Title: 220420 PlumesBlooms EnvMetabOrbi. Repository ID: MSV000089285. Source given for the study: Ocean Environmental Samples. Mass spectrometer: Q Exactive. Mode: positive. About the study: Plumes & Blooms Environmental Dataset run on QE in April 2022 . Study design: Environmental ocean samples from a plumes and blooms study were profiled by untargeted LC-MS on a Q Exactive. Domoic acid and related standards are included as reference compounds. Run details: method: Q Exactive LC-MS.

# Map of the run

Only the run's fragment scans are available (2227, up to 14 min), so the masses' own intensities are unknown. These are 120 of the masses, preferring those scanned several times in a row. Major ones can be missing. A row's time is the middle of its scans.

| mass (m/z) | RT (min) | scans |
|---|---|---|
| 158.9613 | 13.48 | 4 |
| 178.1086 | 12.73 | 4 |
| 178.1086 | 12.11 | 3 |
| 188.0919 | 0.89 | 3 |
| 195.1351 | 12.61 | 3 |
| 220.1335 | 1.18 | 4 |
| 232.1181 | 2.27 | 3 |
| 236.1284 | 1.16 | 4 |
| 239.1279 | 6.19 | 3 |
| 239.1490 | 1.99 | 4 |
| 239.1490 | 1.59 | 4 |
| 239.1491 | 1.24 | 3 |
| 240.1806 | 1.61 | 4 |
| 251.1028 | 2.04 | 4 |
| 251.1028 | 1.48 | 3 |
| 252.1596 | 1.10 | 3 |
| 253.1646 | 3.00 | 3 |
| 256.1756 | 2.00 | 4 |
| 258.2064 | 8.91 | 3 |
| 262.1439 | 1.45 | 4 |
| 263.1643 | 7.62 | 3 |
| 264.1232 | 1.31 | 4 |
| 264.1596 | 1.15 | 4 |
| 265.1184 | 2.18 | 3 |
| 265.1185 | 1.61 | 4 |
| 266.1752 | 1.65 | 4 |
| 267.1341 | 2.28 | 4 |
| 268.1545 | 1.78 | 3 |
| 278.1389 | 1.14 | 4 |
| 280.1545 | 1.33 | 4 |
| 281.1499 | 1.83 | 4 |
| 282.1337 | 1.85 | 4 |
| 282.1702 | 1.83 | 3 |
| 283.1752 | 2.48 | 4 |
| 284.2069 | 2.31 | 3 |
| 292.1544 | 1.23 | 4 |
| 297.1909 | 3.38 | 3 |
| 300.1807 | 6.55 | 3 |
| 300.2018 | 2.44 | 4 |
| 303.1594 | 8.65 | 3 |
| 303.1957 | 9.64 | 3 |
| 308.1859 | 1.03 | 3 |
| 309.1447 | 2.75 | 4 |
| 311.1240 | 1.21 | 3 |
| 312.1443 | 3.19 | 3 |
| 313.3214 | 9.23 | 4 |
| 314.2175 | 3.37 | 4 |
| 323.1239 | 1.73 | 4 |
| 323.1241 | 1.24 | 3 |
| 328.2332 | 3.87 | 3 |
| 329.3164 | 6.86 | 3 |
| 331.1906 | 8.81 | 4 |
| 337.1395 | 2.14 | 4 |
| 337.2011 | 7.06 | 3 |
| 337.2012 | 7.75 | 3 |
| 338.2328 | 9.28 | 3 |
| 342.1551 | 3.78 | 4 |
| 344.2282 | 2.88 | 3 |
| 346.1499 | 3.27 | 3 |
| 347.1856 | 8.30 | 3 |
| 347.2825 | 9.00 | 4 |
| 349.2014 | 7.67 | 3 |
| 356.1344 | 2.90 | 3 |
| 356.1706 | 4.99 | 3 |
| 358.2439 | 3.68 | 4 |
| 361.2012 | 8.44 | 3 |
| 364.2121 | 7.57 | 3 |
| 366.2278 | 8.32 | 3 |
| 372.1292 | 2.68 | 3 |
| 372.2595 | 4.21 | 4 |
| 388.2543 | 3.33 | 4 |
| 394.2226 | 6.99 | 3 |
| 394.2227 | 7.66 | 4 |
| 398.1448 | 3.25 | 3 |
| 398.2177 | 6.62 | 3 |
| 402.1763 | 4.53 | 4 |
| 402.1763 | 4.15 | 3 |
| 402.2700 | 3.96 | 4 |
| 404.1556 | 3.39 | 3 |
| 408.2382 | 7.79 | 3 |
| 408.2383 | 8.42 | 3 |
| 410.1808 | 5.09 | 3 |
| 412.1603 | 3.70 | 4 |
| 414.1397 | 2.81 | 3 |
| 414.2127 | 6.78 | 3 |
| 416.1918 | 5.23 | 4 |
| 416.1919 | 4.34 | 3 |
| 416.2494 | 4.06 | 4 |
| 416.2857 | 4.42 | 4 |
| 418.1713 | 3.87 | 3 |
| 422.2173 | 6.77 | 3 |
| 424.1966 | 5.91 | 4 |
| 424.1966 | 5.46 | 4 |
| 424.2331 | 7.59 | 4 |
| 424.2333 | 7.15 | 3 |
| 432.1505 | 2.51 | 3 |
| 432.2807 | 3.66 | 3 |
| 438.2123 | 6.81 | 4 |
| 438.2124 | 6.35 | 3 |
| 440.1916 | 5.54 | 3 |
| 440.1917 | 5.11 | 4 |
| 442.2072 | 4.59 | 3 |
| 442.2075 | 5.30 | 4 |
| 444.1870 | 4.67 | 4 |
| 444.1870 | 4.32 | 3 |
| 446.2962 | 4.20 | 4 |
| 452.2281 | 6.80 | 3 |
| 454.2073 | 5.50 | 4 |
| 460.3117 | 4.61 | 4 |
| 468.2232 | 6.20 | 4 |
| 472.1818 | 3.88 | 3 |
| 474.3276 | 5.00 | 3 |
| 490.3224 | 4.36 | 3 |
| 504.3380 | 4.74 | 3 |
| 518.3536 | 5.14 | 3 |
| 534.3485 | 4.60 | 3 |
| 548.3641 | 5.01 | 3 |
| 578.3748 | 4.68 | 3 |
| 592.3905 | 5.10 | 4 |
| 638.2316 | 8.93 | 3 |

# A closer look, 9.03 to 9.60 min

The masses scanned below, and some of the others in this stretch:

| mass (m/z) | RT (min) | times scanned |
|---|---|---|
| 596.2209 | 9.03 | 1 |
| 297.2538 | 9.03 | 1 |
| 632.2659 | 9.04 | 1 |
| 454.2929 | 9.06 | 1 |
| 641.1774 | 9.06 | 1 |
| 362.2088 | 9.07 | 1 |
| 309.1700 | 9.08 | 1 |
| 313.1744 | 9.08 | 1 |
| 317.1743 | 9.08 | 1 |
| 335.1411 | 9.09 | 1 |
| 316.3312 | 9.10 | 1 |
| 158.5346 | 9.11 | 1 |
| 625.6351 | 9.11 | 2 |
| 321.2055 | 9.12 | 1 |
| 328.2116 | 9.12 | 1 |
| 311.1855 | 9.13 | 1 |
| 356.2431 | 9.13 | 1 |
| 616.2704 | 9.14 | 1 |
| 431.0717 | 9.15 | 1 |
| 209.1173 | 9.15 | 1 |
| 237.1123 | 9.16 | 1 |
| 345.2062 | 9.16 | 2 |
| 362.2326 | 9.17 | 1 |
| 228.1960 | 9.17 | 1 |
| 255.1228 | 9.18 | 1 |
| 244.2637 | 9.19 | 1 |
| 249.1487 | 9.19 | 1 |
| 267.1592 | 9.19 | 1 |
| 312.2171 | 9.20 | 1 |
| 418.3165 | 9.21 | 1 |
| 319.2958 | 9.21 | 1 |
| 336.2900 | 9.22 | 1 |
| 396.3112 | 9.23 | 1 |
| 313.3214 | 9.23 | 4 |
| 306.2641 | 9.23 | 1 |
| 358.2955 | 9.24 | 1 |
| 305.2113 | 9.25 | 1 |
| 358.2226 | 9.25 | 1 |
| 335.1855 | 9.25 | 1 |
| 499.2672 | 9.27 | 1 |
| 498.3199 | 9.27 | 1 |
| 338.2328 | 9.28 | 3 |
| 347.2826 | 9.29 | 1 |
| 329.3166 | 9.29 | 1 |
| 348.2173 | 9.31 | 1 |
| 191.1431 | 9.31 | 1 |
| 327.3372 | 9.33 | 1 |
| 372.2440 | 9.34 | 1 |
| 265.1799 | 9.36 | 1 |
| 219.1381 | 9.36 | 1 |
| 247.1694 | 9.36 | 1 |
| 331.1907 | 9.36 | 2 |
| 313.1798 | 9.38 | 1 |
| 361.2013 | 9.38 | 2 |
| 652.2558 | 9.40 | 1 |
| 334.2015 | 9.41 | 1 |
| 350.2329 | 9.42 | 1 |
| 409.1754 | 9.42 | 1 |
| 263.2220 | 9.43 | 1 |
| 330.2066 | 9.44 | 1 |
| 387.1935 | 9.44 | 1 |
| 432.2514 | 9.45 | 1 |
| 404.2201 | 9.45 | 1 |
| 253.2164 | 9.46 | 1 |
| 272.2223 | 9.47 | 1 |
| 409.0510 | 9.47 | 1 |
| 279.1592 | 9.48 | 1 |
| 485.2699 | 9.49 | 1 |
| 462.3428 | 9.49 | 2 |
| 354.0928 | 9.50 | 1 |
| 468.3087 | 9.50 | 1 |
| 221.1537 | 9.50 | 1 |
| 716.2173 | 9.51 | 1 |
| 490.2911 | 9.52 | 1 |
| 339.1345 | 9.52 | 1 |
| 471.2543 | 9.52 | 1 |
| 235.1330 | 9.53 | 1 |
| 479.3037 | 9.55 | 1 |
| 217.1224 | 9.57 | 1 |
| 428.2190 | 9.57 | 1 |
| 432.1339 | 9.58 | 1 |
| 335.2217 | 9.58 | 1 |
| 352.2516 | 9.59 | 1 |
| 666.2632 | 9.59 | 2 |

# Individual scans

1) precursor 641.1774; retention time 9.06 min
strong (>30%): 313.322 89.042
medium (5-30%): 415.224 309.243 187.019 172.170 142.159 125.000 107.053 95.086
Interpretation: By mass alone: 172.170 C10H22NO+, 142.159 C9H20N+, 95.086 C7H11+.

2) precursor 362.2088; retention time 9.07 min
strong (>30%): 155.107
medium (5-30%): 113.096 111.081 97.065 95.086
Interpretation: Tentative formulas, best first: C17H33NO5P+, score 0.40. By mass alone: 155.107 C9H15O2+, 113.096 C7H13O+, 111.081 C7H11O+, 97.065 C6H9O+, 95.086 C7H11+.

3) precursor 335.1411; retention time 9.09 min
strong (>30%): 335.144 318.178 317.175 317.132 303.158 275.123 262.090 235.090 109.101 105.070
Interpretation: By mass alone: 109.101 C8H13+, 105.070 C8H9+.

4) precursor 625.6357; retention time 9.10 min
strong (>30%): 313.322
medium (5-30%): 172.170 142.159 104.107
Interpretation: Ion formula probably C38H81N4O2+. Confidence 0.69.
Annotated peaks:
- m/z 104.107 C5H14NO+
- m/z 142.159 C9H20N+
- m/z 172.170 C10H22NO+
- m/z 313.322 C19H41N2O+

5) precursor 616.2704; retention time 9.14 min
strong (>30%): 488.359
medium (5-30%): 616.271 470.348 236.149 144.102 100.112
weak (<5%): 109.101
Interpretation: By mass alone: 144.102 C7H14NO2+, 100.112 C6H14N+.

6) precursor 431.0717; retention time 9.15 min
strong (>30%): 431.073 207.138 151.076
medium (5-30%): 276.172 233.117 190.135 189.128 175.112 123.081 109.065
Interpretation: Tentative formulas, best first: C19H20BrN4O3+, score 0.25; C16H21ClNaO10+, score 0.14; C21H20O6PS+, score 0.11. By mass alone: 151.076 C9H11O2+, 123.081 C8H11O+, 109.065 C7H9O+.

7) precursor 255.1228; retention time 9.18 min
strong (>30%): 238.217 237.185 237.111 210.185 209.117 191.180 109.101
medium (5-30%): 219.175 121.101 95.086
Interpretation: Ion C13H19O5+, likely [M+H]+ of C13H18O5; structure open. A better scan would help confirm this. Confidence 0.92.
Annotated peaks:
- m/z 95.086 C7H11+
- m/z 109.101 C8H13+
- m/z 121.101 C9H13+
- m/z 209.117 C12H17O3+ loss of CH2O2

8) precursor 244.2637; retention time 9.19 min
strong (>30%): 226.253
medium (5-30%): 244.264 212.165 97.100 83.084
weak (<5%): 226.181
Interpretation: Ion C15H34NO+, likely [M+H]+ of C15H33NO; structure open. Confidence 0.96.
Annotated peaks:
- m/z 226.253 C15H32N+ loss of H2O
- m/z 244.264 precursor
Possible structures for C15H33NO [M+H]+ (probability):
- 0.06 1-aminopentadecan-2-ol, CCCCCCCCCCCCCC(O)CN
- 0.94 none of these

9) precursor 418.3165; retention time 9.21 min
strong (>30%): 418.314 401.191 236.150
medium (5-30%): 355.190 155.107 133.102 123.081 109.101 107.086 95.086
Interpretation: By mass alone: 155.107 C9H15O2+, 133.102 C10H13+, 123.081 C8H11O+, 109.101 C8H13+, 107.086 C8H11+, 95.086 C7H11+.

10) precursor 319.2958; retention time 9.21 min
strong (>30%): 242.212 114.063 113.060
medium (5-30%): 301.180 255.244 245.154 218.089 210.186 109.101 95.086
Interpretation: By mass alone: 113.060 C6H9O2+, 109.101 C8H13+, 95.086 C7H11+.

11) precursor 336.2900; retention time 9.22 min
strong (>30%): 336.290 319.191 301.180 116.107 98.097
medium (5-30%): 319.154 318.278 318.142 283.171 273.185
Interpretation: By mass alone: 116.107 C6H14NO+, 98.097 C6H12N+.

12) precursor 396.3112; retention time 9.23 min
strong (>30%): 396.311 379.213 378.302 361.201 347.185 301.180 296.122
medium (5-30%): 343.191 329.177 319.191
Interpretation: Ion formula C23H42NO4+; adduct and structure open.

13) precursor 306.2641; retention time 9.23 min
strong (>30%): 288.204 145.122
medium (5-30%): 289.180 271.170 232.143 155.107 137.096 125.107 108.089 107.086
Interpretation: Ion formula probably C16H36NO4+.

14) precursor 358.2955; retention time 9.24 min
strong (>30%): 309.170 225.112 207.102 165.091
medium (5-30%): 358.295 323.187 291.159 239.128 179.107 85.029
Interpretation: Ion formula C20H40NO4+; adduct and structure open. Much of the strong signal is not assigned to this ion.

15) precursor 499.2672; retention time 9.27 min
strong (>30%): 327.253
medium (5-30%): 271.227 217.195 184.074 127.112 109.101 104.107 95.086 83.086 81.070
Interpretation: By mass alone: 127.112 C8H15O+, 109.101 C8H13+, 104.107 C5H14NO+, 95.086 C7H11+, 83.086 C6H11+, 81.070 C6H9+. Possible markers: 104.107 (choline).

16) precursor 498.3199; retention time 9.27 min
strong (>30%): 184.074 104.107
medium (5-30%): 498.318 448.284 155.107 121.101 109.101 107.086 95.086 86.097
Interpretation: Tentatively the lipid LPC 15:0;O (C23H48NO8P, [M+H]+). Confidence 0.82.
Annotated peaks:
- m/z 86.097 C5H12N+
- m/z 95.086 C7H11+
- m/z 104.107 C5H14NO+
- m/z 107.086 C8H11+
- m/z 109.101 C8H13+
- m/z 121.101 C9H13+
- m/z 155.107 C9H15O2+
- m/z 184.074 C5H15NO4P+
- m/z 448.284 C22H43NO6P+
- m/z 498.318 precursor

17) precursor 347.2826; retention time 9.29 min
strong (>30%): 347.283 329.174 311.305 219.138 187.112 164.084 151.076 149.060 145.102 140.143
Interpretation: Losses from the precursor: HCl to 311.305. By mass alone: 145.102 C11H13+, 140.143 C9H18N+.

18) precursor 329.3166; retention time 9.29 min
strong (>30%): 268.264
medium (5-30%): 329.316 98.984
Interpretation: Tentatively N,N-dimethyl-3-(tetradecanoylamino)propan-1-amine oxide, CCCCCCCCCCCCCC(=O)NCCC[N+](C)(C)[O-] or a related isomer (C19H40N2O2, [M+H]+). Confidence 0.57.
Annotated peaks:
- m/z 268.264 C17H34NO+ loss of C2H7NO
- m/z 329.316 precursor

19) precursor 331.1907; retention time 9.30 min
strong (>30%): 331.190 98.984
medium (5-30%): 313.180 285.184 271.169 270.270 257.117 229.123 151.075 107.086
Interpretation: Ion formula C20H27O4+; adduct and structure open. Confidence 1.00.
Annotated peaks:
- m/z 107.086 C8H11+
- m/z 151.075 C9H11O2+
- m/z 229.123 C15H17O2+
- m/z 257.117 C16H17O3+ loss of C4H10O
- m/z 271.169 C18H23O2+ loss of C2H4O2
- m/z 285.184 C19H25O2+ loss of CH2O2
- m/z 313.180 C20H25O3+ loss of H2O
- m/z 331.190 precursor

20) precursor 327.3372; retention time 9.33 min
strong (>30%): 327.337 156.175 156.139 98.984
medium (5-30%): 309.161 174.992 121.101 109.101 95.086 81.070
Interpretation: Ion C20H43N2O+, likely [M+H]+ of C20H42N2O; structure open. Confidence 0.71.
Annotated peaks:
- m/z 81.070 C6H9+
- m/z 95.086 C7H11+
- m/z 109.101 C8H13+
- m/z 121.101 C9H13+
- m/z 156.139 C9H18NO+
- m/z 156.175 C10H22N+
- m/z 327.337 precursor

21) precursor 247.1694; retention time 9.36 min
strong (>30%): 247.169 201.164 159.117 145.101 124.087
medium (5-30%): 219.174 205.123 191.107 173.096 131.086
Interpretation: Ion formula C16H23O2+; adduct and structure open. Confidence 1.00.
Annotated peaks:
- m/z 131.086 C10H11+
- m/z 145.101 C11H13+
- m/z 159.117 C12H15+ loss of C4H8O2
- m/z 173.096 C12H13O+ loss of C4H10O
- m/z 191.107 C12H15O2+ loss of C4H8
- m/z 201.164 C15H21+ loss of CH2O2
- m/z 205.123 C13H17O2+ loss of C3H6
- m/z 219.174 C15H23O+ loss of CO
- m/z 247.169 precursor

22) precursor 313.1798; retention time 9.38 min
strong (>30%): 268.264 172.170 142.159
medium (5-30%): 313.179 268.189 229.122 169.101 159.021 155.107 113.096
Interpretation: Ion formula probably C20H25O3+. Much of the strong signal is not assigned to this ion.

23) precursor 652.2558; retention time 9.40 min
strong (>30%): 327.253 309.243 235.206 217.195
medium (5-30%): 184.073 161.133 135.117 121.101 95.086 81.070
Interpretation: Tentative formulas, best first: C26H42N3O16+, score 0.26. By mass alone: 161.133 C12H17+, 135.117 C10H15+, 121.101 C9H13+, 95.086 C7H11+, 81.070 C6H9+.

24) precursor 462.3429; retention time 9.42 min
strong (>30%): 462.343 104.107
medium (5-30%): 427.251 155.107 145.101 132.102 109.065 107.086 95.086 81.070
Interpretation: Tentatively LDGCC 14:0, CCCCCCCCCCCCCC(=O)OCC(O)COC(OCC[N+](C)(C)C)C(=O)[O-] or a related isomer (C24H47NO7, [M+H]+). A better scan would help confirm this. Confidence 0.61.
Annotated peaks:
- m/z 81.070 C6H9+
- m/z 95.086 C7H11+
- m/z 104.107 C5H14NO+
- m/z 107.086 C8H11+
- m/z 109.065 C7H9O+
- m/z 132.102 C6H14NO2+
- m/z 145.101 C11H13+
- m/z 155.107 C9H15O2+
- m/z 462.343 precursor
Possible structures for C24H47NO7 [M+H]+ (probability):
- 0.32 LDGCC 14:0, CCCCCCCCCCCCCC(=O)OCC(O)COC(OCC[N+](C)(C)C)C(=O)[O-]
- 0.68 none of these

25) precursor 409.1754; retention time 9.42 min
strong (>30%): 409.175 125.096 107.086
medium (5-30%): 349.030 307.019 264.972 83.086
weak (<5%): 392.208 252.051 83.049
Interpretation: By mass alone: 125.096 C8H13O+, 107.086 C8H11+, 83.086 C6H11+, 83.049 C5H7O+.

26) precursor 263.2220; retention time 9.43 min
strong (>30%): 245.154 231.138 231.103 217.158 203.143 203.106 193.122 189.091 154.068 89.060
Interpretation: Ion formula C14H31O4+; adduct and structure open. A better scan would help confirm this. Much of the strong signal is not assigned to this ion.

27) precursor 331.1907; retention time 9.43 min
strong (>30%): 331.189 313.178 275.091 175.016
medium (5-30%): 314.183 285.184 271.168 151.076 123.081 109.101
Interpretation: By mass alone: 151.076 C9H11O2+, 123.081 C8H11O+, 109.101 C8H13+.

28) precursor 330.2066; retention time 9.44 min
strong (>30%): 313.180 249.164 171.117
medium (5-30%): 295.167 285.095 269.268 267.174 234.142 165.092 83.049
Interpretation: Ion C20H28NO3+, likely [M+NH4]+ of C20H24O3; structure open. Confidence 0.83.
Annotated peaks:
- m/z 83.049 C5H7O+
- m/z 165.092 C10H13O2+
- m/z 171.117 C13H15+
- m/z 249.164 C19H21+
- m/z 267.174 C19H23O+ loss of CH5NO2
- m/z 313.180 C20H25O3+ loss of NH3

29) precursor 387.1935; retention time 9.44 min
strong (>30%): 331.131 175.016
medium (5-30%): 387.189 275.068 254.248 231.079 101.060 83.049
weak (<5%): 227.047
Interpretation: Ion C21H27N2O5+, likely [M+H]+ of C21H26N2O5; structure open.

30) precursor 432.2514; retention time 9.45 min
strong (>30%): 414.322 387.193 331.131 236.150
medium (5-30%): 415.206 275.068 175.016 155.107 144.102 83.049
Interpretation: Tentative formulas, best first: C21H39NO6P+, score 0.15. Losses from the precursor: C2H7N to 387.193. By mass alone: 155.107 C9H15O2+, 144.102 C7H14NO2+, 83.049 C5H7O+.

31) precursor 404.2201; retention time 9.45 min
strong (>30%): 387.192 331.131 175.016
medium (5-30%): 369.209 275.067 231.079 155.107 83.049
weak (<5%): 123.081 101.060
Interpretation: Appears at about the same time as scan 29, and together they fit one molecule, C21H26N2O5, as [M+H]+ there and [M+NH4]+ here. Without that clue: Reads as metal adduct ion. Confidence 0.57.

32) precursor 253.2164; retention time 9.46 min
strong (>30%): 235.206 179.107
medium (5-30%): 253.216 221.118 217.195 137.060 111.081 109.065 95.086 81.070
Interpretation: Ion formula probably C16H29O2+.

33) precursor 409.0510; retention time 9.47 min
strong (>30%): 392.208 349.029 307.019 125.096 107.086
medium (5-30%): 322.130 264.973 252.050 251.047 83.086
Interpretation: Losses from the precursor: C2H4O2 to 349.029. By mass alone: 125.096 C8H13O+, 107.086 C8H11+, 83.086 C6H11+.

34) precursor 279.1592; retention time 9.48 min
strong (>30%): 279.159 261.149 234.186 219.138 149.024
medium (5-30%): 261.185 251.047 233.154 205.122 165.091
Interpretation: Ion formula C16H23O4+; adduct and structure open. Confidence 1.00.
Annotated peaks:
- m/z 149.024 C8H5O3+
- m/z 165.091 C10H13O2+
- m/z 205.122 C13H17O2+ loss of C3H6O2
- m/z 219.138 C14H19O2+ loss of C2H4O2
- m/z 233.154 C15H21O2+ loss of CH2O2
- m/z 261.149 C16H21O3+ loss of H2O
- m/z 279.159 precursor

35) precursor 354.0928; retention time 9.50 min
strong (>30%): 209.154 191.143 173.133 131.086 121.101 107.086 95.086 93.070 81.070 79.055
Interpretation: Tentative formulas, best first: C17H21ClNO3S+, score 0.43. By mass alone: 131.086 C10H11+, 121.101 C9H13+, 107.086 C8H11+, 95.086 C7H11+, 93.070 C7H9+, 81.070 C6H9+, 79.055 C6H7+.

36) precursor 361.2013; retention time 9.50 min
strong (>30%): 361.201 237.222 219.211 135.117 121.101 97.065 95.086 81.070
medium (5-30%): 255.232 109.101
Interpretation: Ion formula C21H29O5+; adduct and structure open. Confidence 1.00.
Annotated peaks:
- m/z 81.070 C6H9+
- m/z 95.086 C7H11+
- m/z 97.065 C6H9O+
- m/z 109.101 C8H13+
- m/z 121.101 C9H13+
- m/z 135.117 C10H15+
- m/z 361.201 precursor

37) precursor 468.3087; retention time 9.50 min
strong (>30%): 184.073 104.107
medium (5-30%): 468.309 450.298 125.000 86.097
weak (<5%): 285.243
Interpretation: lysophosphatidylcholine; LPC 14:0; C22H46NO7P; [M+H]+. Branching and the place of the chain on the backbone are not determined.
Annotated peaks:
- m/z 86.097 C5H12N+
- m/z 104.107 C5H14NO+
- m/z 125.000 C2H6O4P+
- m/z 184.073 C5H15NO4P+
- m/z 450.298 C22H45NO6P+ loss of H2O
- m/z 468.309 precursor

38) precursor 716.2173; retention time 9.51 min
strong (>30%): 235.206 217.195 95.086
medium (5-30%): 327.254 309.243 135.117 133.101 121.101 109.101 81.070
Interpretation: Tentative formulas, best first: C34H38NO16+, score 0.18. By mass alone: 135.117 C10H15+, 133.101 C10H13+, 121.101 C9H13+, 109.101 C8H13+, 95.086 C7H11+, 81.070 C6H9+.

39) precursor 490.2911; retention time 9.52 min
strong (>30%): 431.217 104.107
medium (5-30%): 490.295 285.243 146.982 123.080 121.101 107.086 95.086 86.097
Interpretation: Appears at about the same time as scan 37, and the two masses fit one molecule, C22H46NO7P, as [M+H]+ there and [M+Na]+ here. Likely the lipid LPC 14:0 (C22H46NO7P, [M+Na]+). Confidence 0.72.
Annotated peaks:
- m/z 86.097 C5H12N+
- m/z 95.086 C7H11+
- m/z 104.107 C5H14NO+
- m/z 107.086 C8H11+
- m/z 121.101 C9H13+
- m/z 123.080 C8H11O+
- m/z 146.982 C2H5NaO4P+
- m/z 285.243 C17H33O3+
- m/z 431.217 C19H37NaO7P+ loss of C3H9N
- m/z 490.295 precursor

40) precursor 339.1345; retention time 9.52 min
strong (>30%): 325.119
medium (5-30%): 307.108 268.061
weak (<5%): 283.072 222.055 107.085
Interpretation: Ion C19H19N2O4+, likely [M+H]+ of C19H18N2O4; structure open. Confidence 0.90.
Annotated peaks:
- m/z 222.055 C14H8NO2+
- m/z 268.061 C15H10NO4+ loss of C4H9N
- m/z 307.108 C18H15N2O3+ loss of CH4O
- m/z 325.119 C18H17N2O4+ loss of CH2

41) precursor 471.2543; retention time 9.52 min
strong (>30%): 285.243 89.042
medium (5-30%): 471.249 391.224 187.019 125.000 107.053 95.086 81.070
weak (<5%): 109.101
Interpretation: Ion formula probably C21H44O7PS+. Confidence 0.54.
Annotated peaks:
- m/z 81.070 C6H9+
- m/z 89.042 C4H9S+
- m/z 95.086 C7H11+
- m/z 107.053 C4H11OS+
- m/z 109.101 C8H13+
- m/z 125.000 C2H6O4P+
- m/z 285.243 C17H33O3+
- m/z 391.224 C19H36O6P+
- m/z 471.249 precursor

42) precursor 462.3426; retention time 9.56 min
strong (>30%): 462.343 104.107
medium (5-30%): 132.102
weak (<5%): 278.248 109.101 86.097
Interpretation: Tentatively LDGCC 14:0, CCCCCCCCCCCCCC(=O)OCC(O)COC(OCC[N+](C)(C)C)C(=O)[O-] or a related isomer (C24H47NO7, [M+H]+). Confidence 0.65.
Annotated peaks:
- m/z 104.107 C5H14NO+
- m/z 132.102 C6H14NO2+
- m/z 462.343 precursor
Possible structures for C24H47NO7 [M+H]+ (probability):
- 0.43 LDGCC 14:0, CCCCCCCCCCCCCC(=O)OCC(O)COC(OCC[N+](C)(C)C)C(=O)[O-]
- 0.57 none of these

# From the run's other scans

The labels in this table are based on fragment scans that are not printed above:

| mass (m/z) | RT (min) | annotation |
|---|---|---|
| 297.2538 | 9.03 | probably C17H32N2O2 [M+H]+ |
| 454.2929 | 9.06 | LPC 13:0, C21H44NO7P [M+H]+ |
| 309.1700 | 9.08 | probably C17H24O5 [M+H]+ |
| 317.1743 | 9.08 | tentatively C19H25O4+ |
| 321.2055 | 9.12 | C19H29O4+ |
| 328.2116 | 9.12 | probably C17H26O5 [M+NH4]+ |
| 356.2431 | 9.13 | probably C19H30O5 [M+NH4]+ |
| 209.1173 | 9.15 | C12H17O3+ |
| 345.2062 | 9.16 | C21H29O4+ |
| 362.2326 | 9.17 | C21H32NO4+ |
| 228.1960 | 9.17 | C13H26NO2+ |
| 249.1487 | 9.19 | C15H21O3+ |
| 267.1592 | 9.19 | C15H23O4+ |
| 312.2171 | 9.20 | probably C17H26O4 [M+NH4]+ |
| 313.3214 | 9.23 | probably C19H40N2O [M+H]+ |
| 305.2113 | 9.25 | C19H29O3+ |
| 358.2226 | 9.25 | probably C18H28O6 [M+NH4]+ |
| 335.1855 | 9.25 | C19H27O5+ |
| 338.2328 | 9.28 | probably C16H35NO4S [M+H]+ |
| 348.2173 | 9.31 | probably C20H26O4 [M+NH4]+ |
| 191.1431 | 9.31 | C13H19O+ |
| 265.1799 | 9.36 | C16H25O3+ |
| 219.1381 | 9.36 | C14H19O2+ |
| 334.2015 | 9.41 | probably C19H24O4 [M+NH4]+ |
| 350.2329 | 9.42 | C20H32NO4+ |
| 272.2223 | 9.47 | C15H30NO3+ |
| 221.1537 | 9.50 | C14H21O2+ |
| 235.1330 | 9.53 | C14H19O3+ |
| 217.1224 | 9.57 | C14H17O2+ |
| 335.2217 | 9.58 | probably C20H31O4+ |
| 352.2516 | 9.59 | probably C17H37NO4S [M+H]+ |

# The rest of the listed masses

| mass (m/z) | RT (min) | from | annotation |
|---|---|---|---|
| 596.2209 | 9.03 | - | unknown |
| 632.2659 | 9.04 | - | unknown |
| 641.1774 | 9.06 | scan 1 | unknown |
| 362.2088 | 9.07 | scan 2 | unknown |
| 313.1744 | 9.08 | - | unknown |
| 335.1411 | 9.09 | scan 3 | unknown |
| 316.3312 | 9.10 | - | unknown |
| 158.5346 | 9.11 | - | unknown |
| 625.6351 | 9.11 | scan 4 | tentatively C38H81N4O2+ |
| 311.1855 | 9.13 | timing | probably [M+H]+ of the molecule that gives 328.2116 (C17H26O5) |
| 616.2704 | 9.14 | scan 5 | unknown |
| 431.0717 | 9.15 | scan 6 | unknown |
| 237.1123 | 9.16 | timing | probably [M+H-H2O]+ of the molecule that gives 255.1228 (C13H18O5) |
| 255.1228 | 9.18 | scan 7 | probably C13H18O5 [M+H]+ |
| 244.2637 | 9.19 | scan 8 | probably C15H33NO [M+H]+ |
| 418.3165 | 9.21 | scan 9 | unknown |
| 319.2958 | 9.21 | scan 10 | unknown |
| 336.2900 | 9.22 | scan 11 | unknown |
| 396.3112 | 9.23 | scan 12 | probably C23H42NO4+ |
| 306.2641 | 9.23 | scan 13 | tentatively C16H36NO4+ |
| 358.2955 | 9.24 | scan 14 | probably C20H40NO4+ (the spectrum may be mixed) |
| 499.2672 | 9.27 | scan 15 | unknown |
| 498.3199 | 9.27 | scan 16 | tentatively LPC 15:0;O, C23H48NO8P [M+H]+ |
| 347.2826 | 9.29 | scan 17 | unknown |
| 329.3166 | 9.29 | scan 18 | tentatively N,N-dimethyl-3-(tetradecanoylamino)propan-1-amine oxide or an isomer, C19H40N2O2 [M+H]+, usually a lab contaminant |
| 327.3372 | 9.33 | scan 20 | probably C20H42N2O [M+H]+ |
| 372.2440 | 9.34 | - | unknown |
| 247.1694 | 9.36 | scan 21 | C16H23O2+ |
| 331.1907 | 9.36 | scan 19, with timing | probably [M+H]+ of the molecule that gives 348.2173 (C20H26O4) |
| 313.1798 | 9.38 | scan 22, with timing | probably [M+H]+ of the molecule that gives 330.2066 (C20H24O3) |
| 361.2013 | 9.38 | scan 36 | C21H29O5+ |
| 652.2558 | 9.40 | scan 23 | unknown |
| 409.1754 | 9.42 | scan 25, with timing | probably [M+Na]+ of the molecule that gives 387.1935 (C21H26N2O5) |
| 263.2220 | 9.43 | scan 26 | probably C14H31O4+ (the spectrum may be mixed) |
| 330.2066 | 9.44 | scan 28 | probably C20H24O3 [M+NH4]+ |
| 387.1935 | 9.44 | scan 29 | probably C21H26N2O5 [M+H]+ |
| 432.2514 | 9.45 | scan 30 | unknown |
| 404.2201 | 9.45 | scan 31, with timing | probably [M+NH4]+ of the molecule that gives 387.1935 (C21H26N2O5) |
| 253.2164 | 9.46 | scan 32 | tentatively C16H29O2+ |
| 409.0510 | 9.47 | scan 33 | unknown |
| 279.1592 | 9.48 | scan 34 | C16H23O4+ |
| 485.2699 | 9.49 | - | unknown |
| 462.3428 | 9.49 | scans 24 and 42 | tentatively LDGCC 14:0 or an isomer, C24H47NO7 [M+H]+ |
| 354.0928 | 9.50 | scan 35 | unknown |
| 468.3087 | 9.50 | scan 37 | LPC 14:0, C22H46NO7P [M+H]+ |
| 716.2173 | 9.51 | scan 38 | unknown |
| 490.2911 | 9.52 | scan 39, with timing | probably [M+Na]+ of the molecule that gives 468.3087 (LPC 14:0) |
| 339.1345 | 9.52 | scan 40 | probably C19H18N2O4 [M+H]+ |
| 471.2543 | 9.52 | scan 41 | tentatively C21H44O7PS+ |
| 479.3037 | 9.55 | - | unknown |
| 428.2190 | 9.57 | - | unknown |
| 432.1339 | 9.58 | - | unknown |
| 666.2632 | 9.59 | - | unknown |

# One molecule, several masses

- At 9.12 min, 2 masses probably come from one molecule, C17H26O5: 328.2116 [M+NH4]+ and 311.1855 [M+H]+.
- At 9.18 min, 2 masses probably come from one molecule, C13H18O5: 255.1228 [M+H]+ and 237.1123 [M+H-H2O]+.
- At 9.31 min, 2 masses probably come from one molecule, C20H26O4: 348.2173 [M+NH4]+ and 331.1907 [M+H]+.
- At 9.44 min, 2 masses probably come from one molecule, C20H24O3: 330.2066 [M+NH4]+ and 313.1798 [M+H]+.
- At 9.44 min, 3 masses probably come from one molecule, C21H26N2O5: 387.1935 [M+H]+, 409.1754 [M+Na]+ and 404.2201 [M+NH4]+.
- At 9.50 min, 2 masses probably come from one molecule, LPC 14:0 (C22H46NO7P): 468.3087 [M+H]+ and 490.2911 [M+Na]+.